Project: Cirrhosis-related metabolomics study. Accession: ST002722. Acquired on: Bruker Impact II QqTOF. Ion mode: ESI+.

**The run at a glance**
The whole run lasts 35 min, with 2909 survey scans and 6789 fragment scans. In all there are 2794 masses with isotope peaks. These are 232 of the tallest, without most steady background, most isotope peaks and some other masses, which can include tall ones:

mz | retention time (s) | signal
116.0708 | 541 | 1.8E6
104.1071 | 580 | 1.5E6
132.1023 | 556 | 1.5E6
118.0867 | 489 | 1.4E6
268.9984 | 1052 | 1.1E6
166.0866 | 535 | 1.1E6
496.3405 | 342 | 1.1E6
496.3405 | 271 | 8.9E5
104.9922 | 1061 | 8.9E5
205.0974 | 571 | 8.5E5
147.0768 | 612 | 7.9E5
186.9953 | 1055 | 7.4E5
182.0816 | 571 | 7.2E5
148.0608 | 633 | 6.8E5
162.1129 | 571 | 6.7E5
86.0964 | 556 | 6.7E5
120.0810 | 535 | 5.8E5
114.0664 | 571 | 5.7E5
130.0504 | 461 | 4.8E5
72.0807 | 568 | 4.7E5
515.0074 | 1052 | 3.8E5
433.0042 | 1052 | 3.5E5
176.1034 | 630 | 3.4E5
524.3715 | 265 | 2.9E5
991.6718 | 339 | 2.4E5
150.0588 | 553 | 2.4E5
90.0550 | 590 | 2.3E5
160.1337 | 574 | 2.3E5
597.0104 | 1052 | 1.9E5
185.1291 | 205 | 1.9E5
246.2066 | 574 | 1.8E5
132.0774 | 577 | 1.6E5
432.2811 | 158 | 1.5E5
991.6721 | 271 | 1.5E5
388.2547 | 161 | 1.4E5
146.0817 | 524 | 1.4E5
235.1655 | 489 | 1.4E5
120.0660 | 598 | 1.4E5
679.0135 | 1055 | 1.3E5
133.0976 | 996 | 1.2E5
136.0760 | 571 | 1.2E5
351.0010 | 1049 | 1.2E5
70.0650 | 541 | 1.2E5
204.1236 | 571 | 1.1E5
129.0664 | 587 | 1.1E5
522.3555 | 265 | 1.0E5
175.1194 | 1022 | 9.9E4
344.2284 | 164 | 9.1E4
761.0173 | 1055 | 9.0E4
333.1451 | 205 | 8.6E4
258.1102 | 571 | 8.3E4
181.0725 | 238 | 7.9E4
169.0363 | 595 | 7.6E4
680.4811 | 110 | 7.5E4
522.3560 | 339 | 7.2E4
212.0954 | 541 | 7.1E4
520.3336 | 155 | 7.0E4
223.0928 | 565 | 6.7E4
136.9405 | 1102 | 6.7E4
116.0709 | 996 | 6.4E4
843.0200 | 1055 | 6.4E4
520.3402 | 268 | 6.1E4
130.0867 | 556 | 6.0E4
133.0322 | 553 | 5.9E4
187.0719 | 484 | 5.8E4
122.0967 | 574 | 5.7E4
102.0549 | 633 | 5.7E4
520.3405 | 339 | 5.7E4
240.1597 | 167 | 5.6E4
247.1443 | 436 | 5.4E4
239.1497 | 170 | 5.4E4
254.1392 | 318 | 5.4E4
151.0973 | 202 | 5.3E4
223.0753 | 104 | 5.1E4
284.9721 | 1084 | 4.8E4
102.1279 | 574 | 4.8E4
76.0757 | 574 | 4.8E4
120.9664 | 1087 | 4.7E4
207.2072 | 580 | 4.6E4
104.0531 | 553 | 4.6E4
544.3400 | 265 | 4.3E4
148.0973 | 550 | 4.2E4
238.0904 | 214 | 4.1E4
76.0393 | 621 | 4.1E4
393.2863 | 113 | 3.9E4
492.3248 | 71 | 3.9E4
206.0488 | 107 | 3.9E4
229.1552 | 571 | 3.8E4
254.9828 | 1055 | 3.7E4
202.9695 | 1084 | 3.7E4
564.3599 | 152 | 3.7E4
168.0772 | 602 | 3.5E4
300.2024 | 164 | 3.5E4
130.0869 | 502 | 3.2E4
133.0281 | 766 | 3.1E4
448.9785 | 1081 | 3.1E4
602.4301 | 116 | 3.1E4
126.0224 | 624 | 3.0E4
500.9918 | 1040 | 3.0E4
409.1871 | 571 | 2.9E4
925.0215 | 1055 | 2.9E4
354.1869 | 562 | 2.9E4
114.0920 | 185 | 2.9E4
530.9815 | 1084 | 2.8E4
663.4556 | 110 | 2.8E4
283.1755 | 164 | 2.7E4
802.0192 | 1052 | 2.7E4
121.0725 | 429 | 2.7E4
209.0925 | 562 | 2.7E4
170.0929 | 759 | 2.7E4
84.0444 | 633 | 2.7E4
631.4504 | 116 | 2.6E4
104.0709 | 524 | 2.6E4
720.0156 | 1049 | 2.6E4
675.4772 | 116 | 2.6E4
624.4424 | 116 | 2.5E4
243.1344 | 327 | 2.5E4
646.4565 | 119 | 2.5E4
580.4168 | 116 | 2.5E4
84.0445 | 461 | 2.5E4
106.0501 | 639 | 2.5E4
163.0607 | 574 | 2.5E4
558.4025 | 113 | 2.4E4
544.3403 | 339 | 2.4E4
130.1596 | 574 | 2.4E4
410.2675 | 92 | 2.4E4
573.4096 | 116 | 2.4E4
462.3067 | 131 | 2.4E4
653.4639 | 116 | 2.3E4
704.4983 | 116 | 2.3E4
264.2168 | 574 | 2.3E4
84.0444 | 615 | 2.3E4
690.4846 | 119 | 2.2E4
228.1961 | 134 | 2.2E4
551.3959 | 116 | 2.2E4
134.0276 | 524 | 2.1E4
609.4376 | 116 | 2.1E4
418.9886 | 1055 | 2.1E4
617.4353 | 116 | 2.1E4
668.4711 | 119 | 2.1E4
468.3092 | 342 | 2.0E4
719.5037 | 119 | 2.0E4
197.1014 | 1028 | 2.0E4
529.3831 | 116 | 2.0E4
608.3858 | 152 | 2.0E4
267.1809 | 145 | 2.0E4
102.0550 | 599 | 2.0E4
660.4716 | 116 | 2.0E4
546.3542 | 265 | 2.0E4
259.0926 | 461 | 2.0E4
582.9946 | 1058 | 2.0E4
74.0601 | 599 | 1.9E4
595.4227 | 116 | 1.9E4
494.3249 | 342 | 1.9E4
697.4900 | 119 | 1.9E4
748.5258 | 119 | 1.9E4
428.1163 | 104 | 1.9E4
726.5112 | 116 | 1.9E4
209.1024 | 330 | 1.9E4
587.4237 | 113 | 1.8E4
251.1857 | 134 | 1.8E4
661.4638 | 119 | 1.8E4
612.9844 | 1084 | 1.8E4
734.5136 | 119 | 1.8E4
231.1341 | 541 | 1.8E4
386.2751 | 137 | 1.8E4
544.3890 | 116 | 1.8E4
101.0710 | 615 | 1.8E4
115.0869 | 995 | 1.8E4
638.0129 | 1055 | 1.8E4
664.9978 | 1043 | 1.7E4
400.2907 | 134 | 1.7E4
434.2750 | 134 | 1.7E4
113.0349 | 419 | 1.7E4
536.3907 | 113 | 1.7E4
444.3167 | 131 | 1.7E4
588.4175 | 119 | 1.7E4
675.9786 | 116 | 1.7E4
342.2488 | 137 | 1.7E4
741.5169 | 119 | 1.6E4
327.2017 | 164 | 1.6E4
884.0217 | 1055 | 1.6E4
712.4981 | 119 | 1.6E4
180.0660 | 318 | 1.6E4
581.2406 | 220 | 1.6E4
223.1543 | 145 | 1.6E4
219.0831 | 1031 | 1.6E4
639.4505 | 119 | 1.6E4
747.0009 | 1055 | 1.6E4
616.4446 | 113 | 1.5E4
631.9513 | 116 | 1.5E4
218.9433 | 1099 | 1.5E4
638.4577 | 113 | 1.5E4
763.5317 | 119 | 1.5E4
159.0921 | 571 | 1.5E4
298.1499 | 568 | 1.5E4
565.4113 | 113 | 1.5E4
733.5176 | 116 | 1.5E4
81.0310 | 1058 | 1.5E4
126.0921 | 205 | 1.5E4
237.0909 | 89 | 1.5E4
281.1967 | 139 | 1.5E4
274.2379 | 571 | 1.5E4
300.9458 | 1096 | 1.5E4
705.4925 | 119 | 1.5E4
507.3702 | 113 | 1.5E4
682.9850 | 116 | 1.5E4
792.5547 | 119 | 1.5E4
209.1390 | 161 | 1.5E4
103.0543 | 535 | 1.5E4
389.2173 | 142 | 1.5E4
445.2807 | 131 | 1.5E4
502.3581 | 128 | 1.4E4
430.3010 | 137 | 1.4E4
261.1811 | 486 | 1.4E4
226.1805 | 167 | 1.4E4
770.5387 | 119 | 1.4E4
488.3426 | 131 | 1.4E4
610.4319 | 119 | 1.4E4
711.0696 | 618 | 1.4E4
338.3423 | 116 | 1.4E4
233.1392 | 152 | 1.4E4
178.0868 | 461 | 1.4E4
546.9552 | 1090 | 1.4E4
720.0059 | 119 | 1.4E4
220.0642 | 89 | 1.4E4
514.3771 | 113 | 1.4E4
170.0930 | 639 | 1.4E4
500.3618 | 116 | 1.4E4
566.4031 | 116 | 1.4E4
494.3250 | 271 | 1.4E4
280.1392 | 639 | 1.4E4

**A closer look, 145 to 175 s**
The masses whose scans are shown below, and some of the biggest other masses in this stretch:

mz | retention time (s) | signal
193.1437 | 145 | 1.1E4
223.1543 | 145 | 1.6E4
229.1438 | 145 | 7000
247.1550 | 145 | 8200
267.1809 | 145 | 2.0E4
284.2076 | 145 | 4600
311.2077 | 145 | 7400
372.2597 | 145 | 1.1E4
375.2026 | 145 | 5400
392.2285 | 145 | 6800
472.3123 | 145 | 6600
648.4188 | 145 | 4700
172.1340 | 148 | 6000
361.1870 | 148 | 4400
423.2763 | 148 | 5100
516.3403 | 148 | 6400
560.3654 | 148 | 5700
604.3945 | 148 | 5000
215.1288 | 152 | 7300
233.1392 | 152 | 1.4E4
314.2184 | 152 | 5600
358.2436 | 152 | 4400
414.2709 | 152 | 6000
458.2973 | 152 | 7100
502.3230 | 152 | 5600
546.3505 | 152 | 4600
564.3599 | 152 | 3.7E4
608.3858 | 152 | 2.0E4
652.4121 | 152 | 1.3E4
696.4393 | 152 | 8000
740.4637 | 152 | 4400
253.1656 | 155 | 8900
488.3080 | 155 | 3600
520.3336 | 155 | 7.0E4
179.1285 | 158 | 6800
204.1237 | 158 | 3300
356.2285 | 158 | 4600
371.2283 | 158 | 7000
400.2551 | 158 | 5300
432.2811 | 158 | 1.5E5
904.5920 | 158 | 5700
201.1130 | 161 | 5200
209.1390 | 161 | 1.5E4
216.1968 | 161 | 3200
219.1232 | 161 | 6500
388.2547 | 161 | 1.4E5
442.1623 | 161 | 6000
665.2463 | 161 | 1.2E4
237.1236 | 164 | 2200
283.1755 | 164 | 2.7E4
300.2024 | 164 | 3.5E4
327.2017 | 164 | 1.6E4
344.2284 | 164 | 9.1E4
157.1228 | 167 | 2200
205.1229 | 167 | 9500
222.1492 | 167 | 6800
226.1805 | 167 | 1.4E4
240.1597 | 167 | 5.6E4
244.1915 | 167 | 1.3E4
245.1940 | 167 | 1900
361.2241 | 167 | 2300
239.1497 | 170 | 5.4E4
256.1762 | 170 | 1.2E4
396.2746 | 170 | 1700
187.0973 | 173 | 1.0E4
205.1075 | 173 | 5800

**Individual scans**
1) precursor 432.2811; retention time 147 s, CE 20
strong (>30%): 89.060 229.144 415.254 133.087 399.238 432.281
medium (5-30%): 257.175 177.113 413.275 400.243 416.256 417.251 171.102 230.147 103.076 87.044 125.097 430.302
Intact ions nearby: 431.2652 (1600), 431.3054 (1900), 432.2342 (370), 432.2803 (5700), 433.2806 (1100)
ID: Likely Nonaethylene glycol, OCCOCCOCCOCCOCCOCCOCCOCCOCCO (C18H38O10, [M+NH4]+). Confidence 0.77.
Peak assignments:
- 432.281: C18H42NO10+ precursor
- 415.254: C18H39O10+ (NH3 lost)
- 229.144: C12H21O4+
- 177.113: C8H17O4+ from *CCOCCOCCOCCO
- 171.102: C9H15O3+
- 133.087: C6H13O3+ from *CCOCCOCCO
- 125.097: C8H13O+
- 103.076: C5H11O2+
- 89.060: C4H9O2+ from *CCOCCO
- 87.044: C4H7O2+
Ranked candidates for C18H38O10 [M+NH4]+:
- Nonaethylene glycol, OCCOCCOCCOCCOCCOCCOCCOCCOCCO 0.77
- not listed 0.23

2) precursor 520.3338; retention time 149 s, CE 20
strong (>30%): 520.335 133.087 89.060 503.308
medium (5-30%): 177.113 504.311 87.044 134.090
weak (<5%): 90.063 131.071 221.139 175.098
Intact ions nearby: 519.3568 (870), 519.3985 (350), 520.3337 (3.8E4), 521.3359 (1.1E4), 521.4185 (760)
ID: [M+NH4]+, C22H46O12, OCCOCCOCCOCCOCCOCCOCCOCCOCCOCCOCCO, undecaethylene glycol [level 2]. Belongs to Organic oxygen compounds > Organooxygen compounds.
Peak assignments:
- 520.335: C22H50NO12+ precursor
- 503.308: C22H47O12+ (NH3 lost)
- 221.139: C10H21O5+ from *CCOCCOCCOCCOCCO
- 177.113: C8H17O4+ from *CCOCCOCCOCCO
- 175.098: C8H15O4+
- 133.087: C6H13O3+ from *CCOCCOCCO
- 131.071: C6H11O3+
- 89.060: C4H9O2+ from *CCOCCO
- 87.044: C4H7O2+

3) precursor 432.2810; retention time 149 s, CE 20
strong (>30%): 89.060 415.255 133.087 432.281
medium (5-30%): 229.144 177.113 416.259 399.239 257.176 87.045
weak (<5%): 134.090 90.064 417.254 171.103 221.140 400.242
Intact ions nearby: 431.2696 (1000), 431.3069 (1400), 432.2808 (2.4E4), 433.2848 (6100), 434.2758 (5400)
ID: Likely Nonaethylene glycol, OCCOCCOCCOCCOCCOCCOCCOCCOCCO (C18H38O10, [M+NH4]+). Confidence 0.84. Likely class: Organooxygen compounds.
Peak assignments:
- 432.281: C18H42NO10+ precursor
- 415.255: C18H39O10+ (NH3 lost)
- 229.144: C12H21O4+
- 177.113: C8H17O4+ from *CCOCCOCCOCCO
- 133.087: C6H13O3+ from *CCOCCOCCO
- 89.060: C4H9O2+ from *CCOCCO
- 87.045: C4H7O2+
Ranked candidates for C18H38O10 [M+NH4]+:
- Nonaethylene glycol, OCCOCCOCCOCCOCCOCCOCCOCCOCCO 0.84
- not listed 0.16

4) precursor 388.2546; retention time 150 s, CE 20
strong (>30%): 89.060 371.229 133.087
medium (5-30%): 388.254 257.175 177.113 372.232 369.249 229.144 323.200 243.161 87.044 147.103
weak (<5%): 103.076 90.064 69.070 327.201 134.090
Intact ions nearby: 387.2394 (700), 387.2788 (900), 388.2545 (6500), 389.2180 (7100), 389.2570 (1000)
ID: Likely Octaethylene glycol, OCCOCCOCCOCCOCCOCCOCCOCCO (C16H34O9, [M+NH4]+). Confidence 0.88. Likely class: Organooxygen compounds.
Peak assignments:
- 388.254: C16H38NO9+ precursor
- 371.229: C16H35O9+ (NH3 lost)
- 257.175: C14H25O4+
- 243.161: C13H23O4+
- 177.113: C8H17O4+ from *CCOCCOCCOCCO
- 147.103: C7H15O3+
- 133.087: C6H13O3+ from *CCOCCOCCO
- 103.076: C5H11O2+
- 89.060: C4H9O2+ from *CCOCCO
- 87.044: C4H7O2+
Ranked candidates for C16H34O9 [M+NH4]+:
- Octaethylene glycol, OCCOCCOCCOCCOCCOCCOCCOCCO 0.88
- not listed 0.12

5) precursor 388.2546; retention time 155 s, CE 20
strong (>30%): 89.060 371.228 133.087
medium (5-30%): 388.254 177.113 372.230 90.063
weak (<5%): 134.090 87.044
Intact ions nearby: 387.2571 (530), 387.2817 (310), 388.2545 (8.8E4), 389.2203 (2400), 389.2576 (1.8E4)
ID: Best structure, with high confidence: Octaethylene glycol, OCCOCCOCCOCCOCCOCCOCCOCCO (C16H34O9, [M+NH4]+). Confidence 0.91. Likely class: Organooxygen compounds.
Peak assignments:
- 388.254: C16H38NO9+ precursor
- 371.228: C16H35O9+ (NH3 lost)
- 177.113: C8H17O4+ from *CCOCCOCCOCCO
- 133.087: C6H13O3+ from *CCOCCOCCO
- 89.060: C4H9O2+ from *CCOCCO
Ranked candidates for C16H34O9 [M+NH4]+:
- Octaethylene glycol, OCCOCCOCCOCCOCCOCCOCCOCCO 0.91
- not listed 0.09

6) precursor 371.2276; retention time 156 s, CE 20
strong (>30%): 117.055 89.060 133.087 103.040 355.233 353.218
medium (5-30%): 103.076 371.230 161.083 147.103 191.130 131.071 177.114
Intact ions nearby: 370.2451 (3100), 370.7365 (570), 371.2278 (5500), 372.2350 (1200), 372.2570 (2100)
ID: Appears at about the same time as scan 4, and together they fit one molecule, C16H34O9, as [M+NH4]+ there and [M+H]+ here. Tentatively Octaethylene glycol, OCCOCCOCCOCCOCCOCCOCCOCCO or a related isomer (C16H34O9, [M+H]+). Confidence 0.67.
Peak assignments:
- 371.230: C16H35O9+ precursor
- 353.218: C16H33O8+ (H2O lost)
- 191.130: C9H19O4+ (C7H16O5 lost)
- 177.114: C8H17O4+ (C8H18O5 lost)
- 161.083: C7H13O4+
- 147.103: C7H15O3+
- 133.087: C6H13O3+
- 131.071: C6H11O3+
- 117.055: C5H9O3+
- 103.076: C5H11O2+
- 103.040: C4H7O3+
- 89.060: C4H9O2+
Ranked candidates for C16H34O9 [M+H]+:
- Octaethylene glycol, OCCOCCOCCOCCOCCOCCOCCOCCO 0.36
- not listed 0.64

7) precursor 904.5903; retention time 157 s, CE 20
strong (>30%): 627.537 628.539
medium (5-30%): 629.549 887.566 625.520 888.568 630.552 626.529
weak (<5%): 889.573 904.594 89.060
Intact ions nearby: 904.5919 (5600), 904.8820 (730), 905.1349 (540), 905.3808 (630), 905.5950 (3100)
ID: The ion is C47H87NO13P+. Confidence 0.98. Likely class: Glycerophospholipids.
Peak assignments:
- 904.594: C47H87NO13P+ precursor
- 887.566: C47H84O13P+ (NH3 lost)
- 627.537: C41H71O4+

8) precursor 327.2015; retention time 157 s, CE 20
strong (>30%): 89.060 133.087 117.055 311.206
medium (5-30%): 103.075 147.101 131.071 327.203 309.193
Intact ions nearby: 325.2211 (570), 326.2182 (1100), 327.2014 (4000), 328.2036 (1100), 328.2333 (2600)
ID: Best structure, with high confidence: heptaethylene glycol, OCCOCCOCCOCCOCCOCCOCCO (C14H30O8, [M+H]+). Confidence 0.96. Likely class: Organooxygen compounds.
Peak assignments:
- 327.203: C14H31O8+ precursor
- 309.193: C14H29O7+ (H2O lost)
- 147.101: C7H15O3+ (C7H16O5 lost)
- 133.087: C6H13O3+ from *CCOCCOCCO
- 131.071: C6H11O3+
- 117.055: C5H9O3+
- 103.075: C5H11O2+
- 89.060: C4H9O2+ from *CCOCCO
Ranked candidates for C14H30O8 [M+H]+:
- heptaethylene glycol, OCCOCCOCCOCCOCCOCCOCCO 0.96
- not listed 0.04

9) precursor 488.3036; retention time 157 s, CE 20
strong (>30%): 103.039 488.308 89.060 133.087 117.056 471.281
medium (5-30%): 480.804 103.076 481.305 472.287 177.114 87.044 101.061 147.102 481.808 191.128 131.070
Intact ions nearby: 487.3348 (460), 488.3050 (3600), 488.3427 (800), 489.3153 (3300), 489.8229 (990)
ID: C21H46NO11+; most likely C21H42O11 as [M+NH4]+. No structure assigned. Confidence 0.96. Likely class: Carboxylic acids and derivatives.
Peak assignments:
- 488.308: C21H46NO11+ precursor
- 471.281: C21H43O11+ (NH3 lost)
- 191.128: C9H19O4+
- 177.114: C8H17O4+
- 147.102: C7H15O3+
- 133.087: C6H13O3+
- 131.070: C6H11O3+
- 117.056: C5H9O3+
- 103.076: C5H11O2+
- 103.039: C4H7O3+
- 101.061: C5H9O2+
- 89.060: C4H9O2+
- 87.044: C4H7O2+
Ranked candidates for C21H42O11 [M+NH4]+:
- CCOC(=O)COCCOCCOCCOCCOCCOCCOCCOCCOC 0.10
- CCOCCOCCOCCOCCOCCOCCOCCOCCOCC(=O)OC 0.05
- CC(C)(C)OC(=O)COCCOCCOCCOCCOCCOCCOCCOCO (in silico) 0.04
- not listed 0.81

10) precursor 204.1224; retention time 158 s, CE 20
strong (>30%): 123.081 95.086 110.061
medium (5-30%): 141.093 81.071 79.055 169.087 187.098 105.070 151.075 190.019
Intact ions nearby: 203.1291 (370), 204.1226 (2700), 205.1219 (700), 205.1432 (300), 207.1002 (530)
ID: The ion is C9H18NO4+. Confidence 1.00.
Peak assignments:
- 187.098: C9H15O4+ (NH3 lost)
- 169.087: C9H13O3+ (H2O + NH3 lost)
- 151.075: C9H11O2+ (2 H2O + NH3 lost)
- 141.093: C8H13O2+ (CH5NO2 lost)
- 123.081: C8H11O+
- 105.070: C8H9+
- 95.086: C7H11+ (C2H7NO4 lost)
- 81.071: C6H9+ (C3H9NO4 lost)
- 79.055: C6H7+

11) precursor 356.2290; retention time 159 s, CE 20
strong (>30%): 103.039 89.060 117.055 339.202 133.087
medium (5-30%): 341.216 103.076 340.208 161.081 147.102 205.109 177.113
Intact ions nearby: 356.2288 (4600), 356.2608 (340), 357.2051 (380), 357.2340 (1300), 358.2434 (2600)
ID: C15H34NO8+; most likely C15H30O8 as [M+NH4]+. No structure assigned. Confidence 0.99. Likely class: Carboxylic acids and derivatives.
Peak assignments:
- 339.202: C15H31O8+ (NH3 lost)
- 177.113: C8H17O4+ (C7H17NO4 lost)
- 161.081: C7H13O4+
- 147.102: C7H15O3+
- 133.087: C6H13O3+
- 117.055: C5H9O3+
- 103.076: C5H11O2+
- 103.039: C4H7O3+
- 89.060: C4H9O2+

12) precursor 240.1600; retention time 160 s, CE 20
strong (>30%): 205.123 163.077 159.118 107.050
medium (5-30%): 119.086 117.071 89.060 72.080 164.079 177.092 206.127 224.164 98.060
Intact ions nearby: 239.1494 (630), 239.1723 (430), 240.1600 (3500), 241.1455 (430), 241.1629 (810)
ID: Likely 2-Hydroxyibuprofen, CC(C(=O)O)c1ccc(CC(C)(C)O)cc1 (C13H18O3, [M+NH4]+). Confidence 0.80. Likely class: Phenylpropanoic acids.
Peak assignments:
- 205.123: C13H17O2+ (H2O + NH3 lost)
- 177.092: C11H13O2+
- 163.077: C10H11O2+ from *Cc1ccc(C(C)C(=O)O)cc1
- 159.118: C12H15+
- 119.086: C9H11+ (C4H11NO3 lost)
- 117.071: C9H9+
- 107.050: C7H7O+ (C6H15NO2 lost)
Ranked candidates for C13H18O3 [M+NH4]+:
- 2-Hydroxyibuprofen, CC(C(=O)O)c1ccc(CC(C)(C)O)cc1 0.80
- not listed 0.20

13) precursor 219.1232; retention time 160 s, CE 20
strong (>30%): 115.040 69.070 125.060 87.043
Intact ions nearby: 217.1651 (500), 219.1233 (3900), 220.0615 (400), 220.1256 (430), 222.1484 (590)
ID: C10H19O5+; most likely C10H18O5 as [M+H]+. No structure assigned. Confidence 0.98.
Peak assignments:
- 125.060: C7H9O2+
- 115.040: C5H7O3+ (C5H12O2 lost)
- 87.043: C4H7O2+ (C6H12O3 lost)
- 69.070: C5H9+ (C5H10O5 lost)
Ranked candidates for C10H18O5 [M+H]+:
- neopentyl glycol glutarate, CC(C)(CO)COC(=O)CCCC(=O)O 0.19
- 5-(5-hydroxypentoxy)-5-oxopentanoic acid, O=C(O)CCCC(=O)OCCCCCO 0.06
- not listed 0.75

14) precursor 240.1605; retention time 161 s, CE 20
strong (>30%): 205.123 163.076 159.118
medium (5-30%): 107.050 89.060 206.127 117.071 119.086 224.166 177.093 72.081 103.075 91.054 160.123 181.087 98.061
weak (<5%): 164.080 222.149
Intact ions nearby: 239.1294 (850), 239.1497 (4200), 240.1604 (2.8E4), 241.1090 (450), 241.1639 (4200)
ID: Likely 2-Hydroxyibuprofen, CC(C(=O)O)c1ccc(CC(C)(C)O)cc1 (C13H18O3, [M+NH4]+). Confidence 0.80. Likely class: Phenylpropanoic acids.
Peak assignments:
- 222.149: C13H20NO2+ (H2O lost)
- 205.123: C13H17O2+ (H2O + NH3 lost)
- 181.087: C10H13O3+ (C3H9N lost)
- 177.093: C11H13O2+
- 163.076: C10H11O2+ from *Cc1ccc(C(C)C(=O)O)cc1
- 159.118: C12H15+
- 119.086: C9H11+ (C4H11NO3 lost)
- 117.071: C9H9+
- 107.050: C7H7O+ (C6H15NO2 lost)
- 103.075: C5H11O2+ (C8H11NO lost)
- 91.054: C7H7+ benzyl/tropylium
Ranked candidates for C13H18O3 [M+NH4]+:
- 2-Hydroxyibuprofen, CC(C(=O)O)c1ccc(CC(C)(C)O)cc1 0.80
- not listed 0.20

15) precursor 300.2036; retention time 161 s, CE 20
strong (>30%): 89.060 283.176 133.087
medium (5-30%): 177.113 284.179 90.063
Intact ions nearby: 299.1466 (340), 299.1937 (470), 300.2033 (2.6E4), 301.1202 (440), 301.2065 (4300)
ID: Best structure, with high confidence: Hexaethylene glycol, OCCOCCOCCOCCOCCOCCO (C12H26O7, [M+NH4]+). Confidence 0.94. Likely class: Organooxygen compounds.
Peak assignments:
- 283.176: C12H27O7+ (NH3 lost)
- 133.087: C6H13O3+ from *CCOCCOCCO
- 89.060: C4H9O2+ from *CCOCCO
Ranked candidates for C12H26O7 [M+NH4]+:
- Hexaethylene glycol, OCCOCCOCCOCCOCCOCCO 0.94
- not listed 0.06

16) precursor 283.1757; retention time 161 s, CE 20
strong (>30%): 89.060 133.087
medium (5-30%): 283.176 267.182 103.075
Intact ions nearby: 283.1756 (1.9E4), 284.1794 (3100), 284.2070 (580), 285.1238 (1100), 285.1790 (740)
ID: Appears at about the same time as scan 15, and together they fit one molecule, C12H26O7, as [M+NH4]+ there and [M+H]+ here. Likely Hexaethylene glycol, OCCOCCOCCOCCOCCOCCO (C12H26O7, [M+H]+). Confidence 0.74. Likely class: Organooxygen compounds.
Peak assignments:
- 283.176: C12H27O7+ precursor
- 133.087: C6H13O3+ from *CCOCCOCCO
- 103.075: C5H11O2+ (C7H16O5 lost)
- 89.060: C4H9O2+ from *CCOCCO
Ranked candidates for C12H26O7 [M+H]+:
- Hexaethylene glycol, OCCOCCOCCOCCOCCOCCO 0.74
- COCCOCCOCCOCCOCCOCO 0.12
- not listed 0.14

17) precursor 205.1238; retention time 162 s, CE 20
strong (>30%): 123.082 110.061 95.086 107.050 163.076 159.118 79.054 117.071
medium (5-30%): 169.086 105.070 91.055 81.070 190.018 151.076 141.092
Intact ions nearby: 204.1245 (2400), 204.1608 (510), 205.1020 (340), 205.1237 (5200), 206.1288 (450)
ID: Elutes with scan 12, and together they fit one molecule, C13H18O3, as [M+NH4]+ there and [M+H-H2O]+ here. That would make the ion C13H17O2+.
Peak assignments:
- 163.076: C10H11O2+ (C3H6 lost)
- 159.118: C12H15+ (CH2O2 lost)
- 151.076: C9H11O2+ (C4H6 lost)
- 141.092: C8H13O2+ (C5H4 lost)
- 123.082: C8H11O+ (C5H6O lost)
- 117.071: C9H9+ (C4H8O2 lost)
- 107.050: C7H7O+ (C6H10O lost)
- 105.070: C8H9+ (C5H8O2 lost)
- 95.086: C7H11+ (C6H6O2 lost)
- 91.055: C7H7+ (C6H10O2 lost)
- 81.070: C6H9+ (C7H8O2 lost)
- 79.054: C6H7+ (C7H10O2 lost)

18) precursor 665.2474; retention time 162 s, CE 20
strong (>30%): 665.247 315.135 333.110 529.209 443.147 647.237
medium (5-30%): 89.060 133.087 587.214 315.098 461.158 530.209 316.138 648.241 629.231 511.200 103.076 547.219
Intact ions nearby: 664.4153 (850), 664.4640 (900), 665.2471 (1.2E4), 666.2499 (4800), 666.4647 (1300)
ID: Losses from the precursor: H2O to 647.237, 2 H2O to 629.231. Low-mass fragments fit 89.060 C4H9O2+. Candidate ion formulas, none certain: C33H37N4O11+, score 0.19; C38H37N2O9+, score 0.08. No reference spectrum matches.

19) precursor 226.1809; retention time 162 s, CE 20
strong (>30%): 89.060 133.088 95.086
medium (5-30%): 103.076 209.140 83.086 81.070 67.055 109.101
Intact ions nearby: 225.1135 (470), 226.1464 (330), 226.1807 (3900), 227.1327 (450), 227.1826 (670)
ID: Best ion formula, uncertain: C13H24NO2+. Confidence 0.69.
Peak assignments:
- 109.101: C8H13+ (C5H11NO2 lost)
- 103.076: C5H11O2+ (C8H13N lost)
- 95.086: C7H11+ (C6H13NO2 lost)
- 83.086: C6H11+ (C7H13NO2 lost)
- 81.070: C6H9+ (C7H15NO2 lost)
- 67.055: C5H7+ (C8H17NO2 lost)

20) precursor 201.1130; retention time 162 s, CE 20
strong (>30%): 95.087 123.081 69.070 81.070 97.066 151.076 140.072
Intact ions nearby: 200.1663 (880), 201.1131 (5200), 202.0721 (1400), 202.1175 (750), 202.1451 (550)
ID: The ion is C10H17O4+. Possibly formed in the source. Confidence 0.98.
Peak assignments:
- 151.076: C9H11O2+
- 123.081: C8H11O+ (C2H6O3 lost)
- 97.066: C6H9O+ (C4H8O3 lost)
- 95.087: C7H11+ (C3H6O4 lost)
- 81.070: C6H9+ (C4H8O4 lost)
- 69.070: C5H9+ (C5H8O4 lost)

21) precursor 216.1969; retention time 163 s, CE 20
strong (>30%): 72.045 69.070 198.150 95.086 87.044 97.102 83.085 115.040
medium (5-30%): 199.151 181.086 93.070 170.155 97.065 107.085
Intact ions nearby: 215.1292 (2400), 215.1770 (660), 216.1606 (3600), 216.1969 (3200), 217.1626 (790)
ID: Best ion formula, uncertain: C12H26NO2+. Confidence 0.66. The spectrum may be mixed.
Peak assignments:
- 170.155: C10H20NO+ (C2H6O lost)
- 107.085: C8H11+
- 97.102: C7H13+ (C5H13NO2 lost)
- 97.065: C6H9O+
- 95.086: C7H11+
- 93.070: C7H9+
- 87.044: C4H7O2+ (C8H19N lost)
- 83.085: C6H11+ (C6H15NO2 lost)
- 72.045: C3H6NO+ (C9H20O lost)
- 69.070: C5H9+ (C7H17NO2 lost)

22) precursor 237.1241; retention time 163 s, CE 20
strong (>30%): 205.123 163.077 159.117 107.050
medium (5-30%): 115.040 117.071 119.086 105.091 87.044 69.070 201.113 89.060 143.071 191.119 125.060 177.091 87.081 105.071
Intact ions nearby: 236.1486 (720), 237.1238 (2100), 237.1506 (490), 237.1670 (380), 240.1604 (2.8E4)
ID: Low-mass fragments fit 105.091 C5H13O2+, 89.060 C4H9O2+, 87.044 C4H7O2+, 69.070 C5H9+. No formula scored well. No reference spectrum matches.

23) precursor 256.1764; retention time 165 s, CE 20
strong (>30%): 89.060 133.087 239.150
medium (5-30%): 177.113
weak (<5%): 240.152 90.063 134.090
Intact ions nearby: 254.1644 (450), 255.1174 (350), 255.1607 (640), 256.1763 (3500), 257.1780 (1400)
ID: Losses from the precursor: NH3 to 239.150. No formula scored well. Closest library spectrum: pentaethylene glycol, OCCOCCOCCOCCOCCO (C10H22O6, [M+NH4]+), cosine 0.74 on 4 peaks; too weak to name it.

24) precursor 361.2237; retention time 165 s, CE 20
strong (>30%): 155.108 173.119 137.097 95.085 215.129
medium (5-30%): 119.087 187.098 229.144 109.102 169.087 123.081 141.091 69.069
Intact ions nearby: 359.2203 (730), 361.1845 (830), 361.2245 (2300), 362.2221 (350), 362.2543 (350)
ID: C18H33O7+; most likely C18H32O7 as [M+H]+. No structure assigned. Confidence 0.92.
Peak assignments:
- 229.144: C12H21O4+ (C6H12O3 lost)
- 215.129: C11H19O4+ (C7H14O3 lost)
- 187.098: C9H15O4+ (C9H18O3 lost)
- 173.119: C9H17O3+ (C9H16O4 lost)
- 169.087: C9H13O3+ (C9H20O4 lost)
- 155.108: C9H15O2+
- 141.091: C8H13O2+
- 137.097: C9H13O+
- 123.081: C8H11O+
- 119.087: C9H11+
- 109.102: C8H13+
- 95.085: C7H11+
- 69.069: C5H9+

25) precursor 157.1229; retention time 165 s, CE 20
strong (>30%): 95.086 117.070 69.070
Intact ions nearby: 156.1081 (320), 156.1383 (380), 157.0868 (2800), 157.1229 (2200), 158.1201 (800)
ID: The ion is C9H17O2+. Confidence 0.95. The spectrum may be mixed.
Peak assignments:
- 95.086: C7H11+ (C2H6O2 lost)
- 69.070: C5H9+ (C4H8O2 lost)
Ranked candidates for C9H16O2 [M+H]+:
- 2-(2-methylpropyl)oxan-3-one, CC(C)CC1OCCCC1=O 0.09
- 2-(5,6-dimethyloxan-2-yl)acetaldehyde, CC1CCC(CC=O)OC1C 0.04
- Prenyl isobutyrate, CC(C)=CCOC(=O)C(C)C 0.04
- 7-methyl-1,4-dioxaspiro[4.5]decane, CC1CCCC2(C1)OCCO2 0.04
- not listed 0.79

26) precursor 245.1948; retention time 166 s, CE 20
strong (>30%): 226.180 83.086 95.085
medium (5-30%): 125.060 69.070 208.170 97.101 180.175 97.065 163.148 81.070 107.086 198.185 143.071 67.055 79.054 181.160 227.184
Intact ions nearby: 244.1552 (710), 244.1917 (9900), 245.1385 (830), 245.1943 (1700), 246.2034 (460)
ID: C13H26NO3+; most likely C13H25NO3 as [M+H]+. No structure assigned. The selected precursor is its M+1 isotope peak. Confidence 0.82.

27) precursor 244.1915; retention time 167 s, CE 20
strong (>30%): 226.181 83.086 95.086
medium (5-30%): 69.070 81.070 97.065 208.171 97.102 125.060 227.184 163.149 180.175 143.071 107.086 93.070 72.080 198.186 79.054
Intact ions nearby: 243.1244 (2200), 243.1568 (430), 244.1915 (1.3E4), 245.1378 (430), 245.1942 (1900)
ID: C13H26NO3+; most likely C13H25NO3 as [M+H]+. No structure assigned. A better scan would help confirm this. Confidence 0.76.
Peak assignments:
- 226.181: C13H24NO2+ (H2O lost)
- 208.171: C13H22NO+ (2 H2O lost)
- 198.186: C12H24NO+ (CH2O2 lost)
- 180.175: C12H22N+ (CH2O2 + H2O lost)
- 163.149: C12H19+
- 143.071: C7H11O3+ (C6H15N lost)
- 125.060: C7H9O2+
- 107.086: C8H11+
- 97.102: C7H13+ (C6H13NO3 lost)
- 97.065: C6H9O+ (C7H17NO2 lost)
- 95.086: C7H11+ (C6H15NO3 lost)
- 93.070: C7H9+
- 83.086: C6H11+ (C7H15NO3 lost)
- 81.070: C6H9+ (C7H17NO3 lost)
- 79.054: C6H7+
- 72.080: C4H10N+ (C9H16O3 lost)
- 69.070: C5H9+ (C8H17NO3 lost)

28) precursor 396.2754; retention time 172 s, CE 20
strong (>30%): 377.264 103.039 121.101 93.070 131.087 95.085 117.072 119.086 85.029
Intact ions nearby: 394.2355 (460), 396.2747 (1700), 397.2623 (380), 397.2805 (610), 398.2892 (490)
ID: Best ion formula, uncertain: C22H38NO5+. Confidence 0.62.
Peak assignments:
- 131.087: C10H11+
- 121.101: C9H13+
- 119.086: C9H11+
- 117.072: C9H9+
- 103.039: C4H7O3+
- 95.085: C7H11+
- 93.070: C7H9+
- 85.029: C4H5O2+

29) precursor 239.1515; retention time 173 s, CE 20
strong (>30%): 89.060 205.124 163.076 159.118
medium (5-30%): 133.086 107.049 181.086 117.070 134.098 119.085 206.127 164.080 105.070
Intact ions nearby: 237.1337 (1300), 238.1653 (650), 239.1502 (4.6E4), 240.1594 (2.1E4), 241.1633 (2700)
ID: Likely pentaethylene glycol, OCCOCCOCCOCCOCCO (C10H22O6, [M+H]+). Confidence 0.78. Likely class: Organooxygen compounds. A better scan would help confirm this.
Peak assignments:
- 133.086: C6H13O3+ from *CCOCCOCCO
- 119.085: C9H11+
- 117.070: C9H9+
- 107.049: C7H7O+
- 105.070: C8H9+
- 89.060: C4H9O2+ from *CCOCCO
Ranked candidates for C10H22O6 [M+H]+:
- pentaethylene glycol, OCCOCCOCCOCCOCCO 0.78
- not listed 0.22

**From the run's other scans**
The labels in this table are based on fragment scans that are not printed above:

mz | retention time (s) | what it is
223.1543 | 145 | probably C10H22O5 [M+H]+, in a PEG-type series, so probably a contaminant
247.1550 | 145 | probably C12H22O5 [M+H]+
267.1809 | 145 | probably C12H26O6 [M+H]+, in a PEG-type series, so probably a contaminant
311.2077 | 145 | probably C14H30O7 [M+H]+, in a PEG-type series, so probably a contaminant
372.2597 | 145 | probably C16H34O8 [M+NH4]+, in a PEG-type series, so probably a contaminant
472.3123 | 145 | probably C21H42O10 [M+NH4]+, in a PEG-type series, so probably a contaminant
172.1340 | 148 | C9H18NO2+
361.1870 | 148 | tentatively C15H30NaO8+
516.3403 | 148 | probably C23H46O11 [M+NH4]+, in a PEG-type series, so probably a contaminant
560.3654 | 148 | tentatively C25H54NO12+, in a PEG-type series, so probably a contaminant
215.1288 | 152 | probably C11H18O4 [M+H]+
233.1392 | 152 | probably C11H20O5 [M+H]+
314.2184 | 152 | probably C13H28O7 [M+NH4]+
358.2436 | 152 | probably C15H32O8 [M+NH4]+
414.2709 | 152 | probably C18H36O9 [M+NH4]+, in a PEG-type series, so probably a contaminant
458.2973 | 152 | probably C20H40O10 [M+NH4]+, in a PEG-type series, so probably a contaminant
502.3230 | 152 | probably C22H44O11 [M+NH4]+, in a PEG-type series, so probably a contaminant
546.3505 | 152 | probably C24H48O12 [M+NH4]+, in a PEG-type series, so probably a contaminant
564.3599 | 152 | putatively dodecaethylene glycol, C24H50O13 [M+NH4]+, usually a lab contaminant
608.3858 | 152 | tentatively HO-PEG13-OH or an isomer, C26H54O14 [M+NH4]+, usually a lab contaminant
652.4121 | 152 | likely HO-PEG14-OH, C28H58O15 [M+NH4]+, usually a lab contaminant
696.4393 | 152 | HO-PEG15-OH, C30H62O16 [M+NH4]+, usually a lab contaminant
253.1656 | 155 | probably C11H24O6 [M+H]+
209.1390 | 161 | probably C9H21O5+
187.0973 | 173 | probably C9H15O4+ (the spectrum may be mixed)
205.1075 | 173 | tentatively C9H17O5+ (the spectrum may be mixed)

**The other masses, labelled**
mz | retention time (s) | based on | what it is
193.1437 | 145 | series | probably a PEG-type polymer or detergent, in a series 44.026 Da apart in neutral mass
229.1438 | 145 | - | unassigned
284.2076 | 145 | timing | probably [M+NH4]+ of the molecule that gives 267.1809 (C12H26O6), in a PEG-type series, so probably a contaminant
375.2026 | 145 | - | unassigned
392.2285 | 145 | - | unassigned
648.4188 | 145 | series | probably a PEG-type polymer or detergent, in a series 44.026 Da apart in neutral mass
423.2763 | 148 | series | probably a PEG-type polymer or detergent, in a series 44.026 Da apart in neutral mass
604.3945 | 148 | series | probably a PEG-type polymer or detergent, in a series 44.026 Da apart in neutral mass
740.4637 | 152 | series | probably a PEG-type polymer or detergent, in a series 44.026 Da apart in neutral mass
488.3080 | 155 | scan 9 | probably C21H42O11 [M+NH4]+, in a PEG-type series, so probably a contaminant
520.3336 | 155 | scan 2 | putatively undecaethylene glycol, C22H46O12 [M+NH4]+, usually a lab contaminant
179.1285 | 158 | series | probably a PEG-type polymer or detergent, in a series 44.026 Da apart in neutral mass
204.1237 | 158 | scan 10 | C9H18NO4+
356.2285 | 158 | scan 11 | probably C15H30O8 [M+NH4]+, in a PEG-type series, so probably a contaminant
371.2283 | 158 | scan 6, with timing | probably [M+H]+ of the molecule that gives 388.2547 (likely Octaethylene glycol), usually a lab contaminant
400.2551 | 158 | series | probably a PEG-type polymer or detergent, in a series 44.026 Da apart in neutral mass
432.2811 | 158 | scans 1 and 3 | likely Nonaethylene glycol, C18H38O10 [M+NH4]+, usually a lab contaminant
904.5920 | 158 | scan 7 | C47H87NO13P+
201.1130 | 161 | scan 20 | C10H17O4+
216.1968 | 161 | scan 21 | tentatively C12H26NO2+ (the spectrum may be mixed)
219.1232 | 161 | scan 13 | probably C10H18O5 [M+H]+
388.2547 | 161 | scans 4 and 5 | likely Octaethylene glycol, C16H34O9 [M+NH4]+, usually a lab contaminant
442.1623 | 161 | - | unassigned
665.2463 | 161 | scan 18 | unassigned
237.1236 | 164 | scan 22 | unassigned
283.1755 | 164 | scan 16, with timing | probably [M+H]+ of the molecule that gives 300.2024 (Hexaethylene glycol), usually a lab contaminant
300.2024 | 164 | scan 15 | Hexaethylene glycol, C12H26O7 [M+NH4]+, usually a lab contaminant
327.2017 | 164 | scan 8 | heptaethylene glycol, C14H30O8 [M+H]+, usually a lab contaminant
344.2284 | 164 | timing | probably [M+NH4]+ of the molecule that gives 327.2017 (heptaethylene glycol), usually a lab contaminant
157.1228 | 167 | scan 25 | C9H17O2+ (the spectrum may be mixed)
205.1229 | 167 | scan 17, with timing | probably [M+H-H2O]+ of the molecule that gives 240.1597 (likely 2-Hydroxyibuprofen)
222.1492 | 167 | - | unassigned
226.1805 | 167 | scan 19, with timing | probably [M+H-H2O]+ of the molecule that gives 244.1915 (C13H25NO3)
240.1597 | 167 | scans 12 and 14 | likely 2-Hydroxyibuprofen, C13H18O3 [M+NH4]+
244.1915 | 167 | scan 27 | probably C13H25NO3 [M+H]+
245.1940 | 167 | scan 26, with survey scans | probably an isotope peak of 244.1915
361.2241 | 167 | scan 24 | probably C18H32O7 [M+H]+
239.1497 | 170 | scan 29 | likely pentaethylene glycol, C10H22O6 [M+H]+, usually a lab contaminant
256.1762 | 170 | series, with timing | probably [M+NH4]+ of the molecule that gives 239.1497 (likely pentaethylene glycol), usually a lab contaminant
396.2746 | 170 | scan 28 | tentatively C22H38NO5+

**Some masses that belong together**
- At 145 s, 2 masses probably come from one molecule, C12H26O6, in a PEG-type series, so probably a contaminant: 267.1809 [M+H]+ and 284.2076 [M+NH4]+.
- At 161 s, 2 masses probably come from one molecule, likely Octaethylene glycol (C16H34O9), usually a lab contaminant: 388.2547 [M+NH4]+ and 371.2283 [M+H]+.
- At 164 s, 2 masses probably come from one molecule, Hexaethylene glycol (C12H26O7), usually a lab contaminant: 300.2024 [M+NH4]+ and 283.1755 [M+H]+.
- At 164 s, 2 masses probably come from one molecule, heptaethylene glycol (C14H30O8), usually a lab contaminant: 327.2017 [M+H]+ and 344.2284 [M+NH4]+.
- At 167 s, 2 masses probably come from one molecule, likely 2-Hydroxyibuprofen (C13H18O3): 240.1597 [M+NH4]+ and 205.1229 [M+H-H2O]+.
- At 167 s, 2 masses probably come from one molecule, C13H25NO3: 244.1915 [M+H]+ and 226.1805 [M+H-H2O]+.
- At 170 s, 2 masses probably come from one molecule, likely pentaethylene glycol (C10H22O6), usually a lab contaminant: 239.1497 [M+H]+ and 256.1762 [M+NH4]+.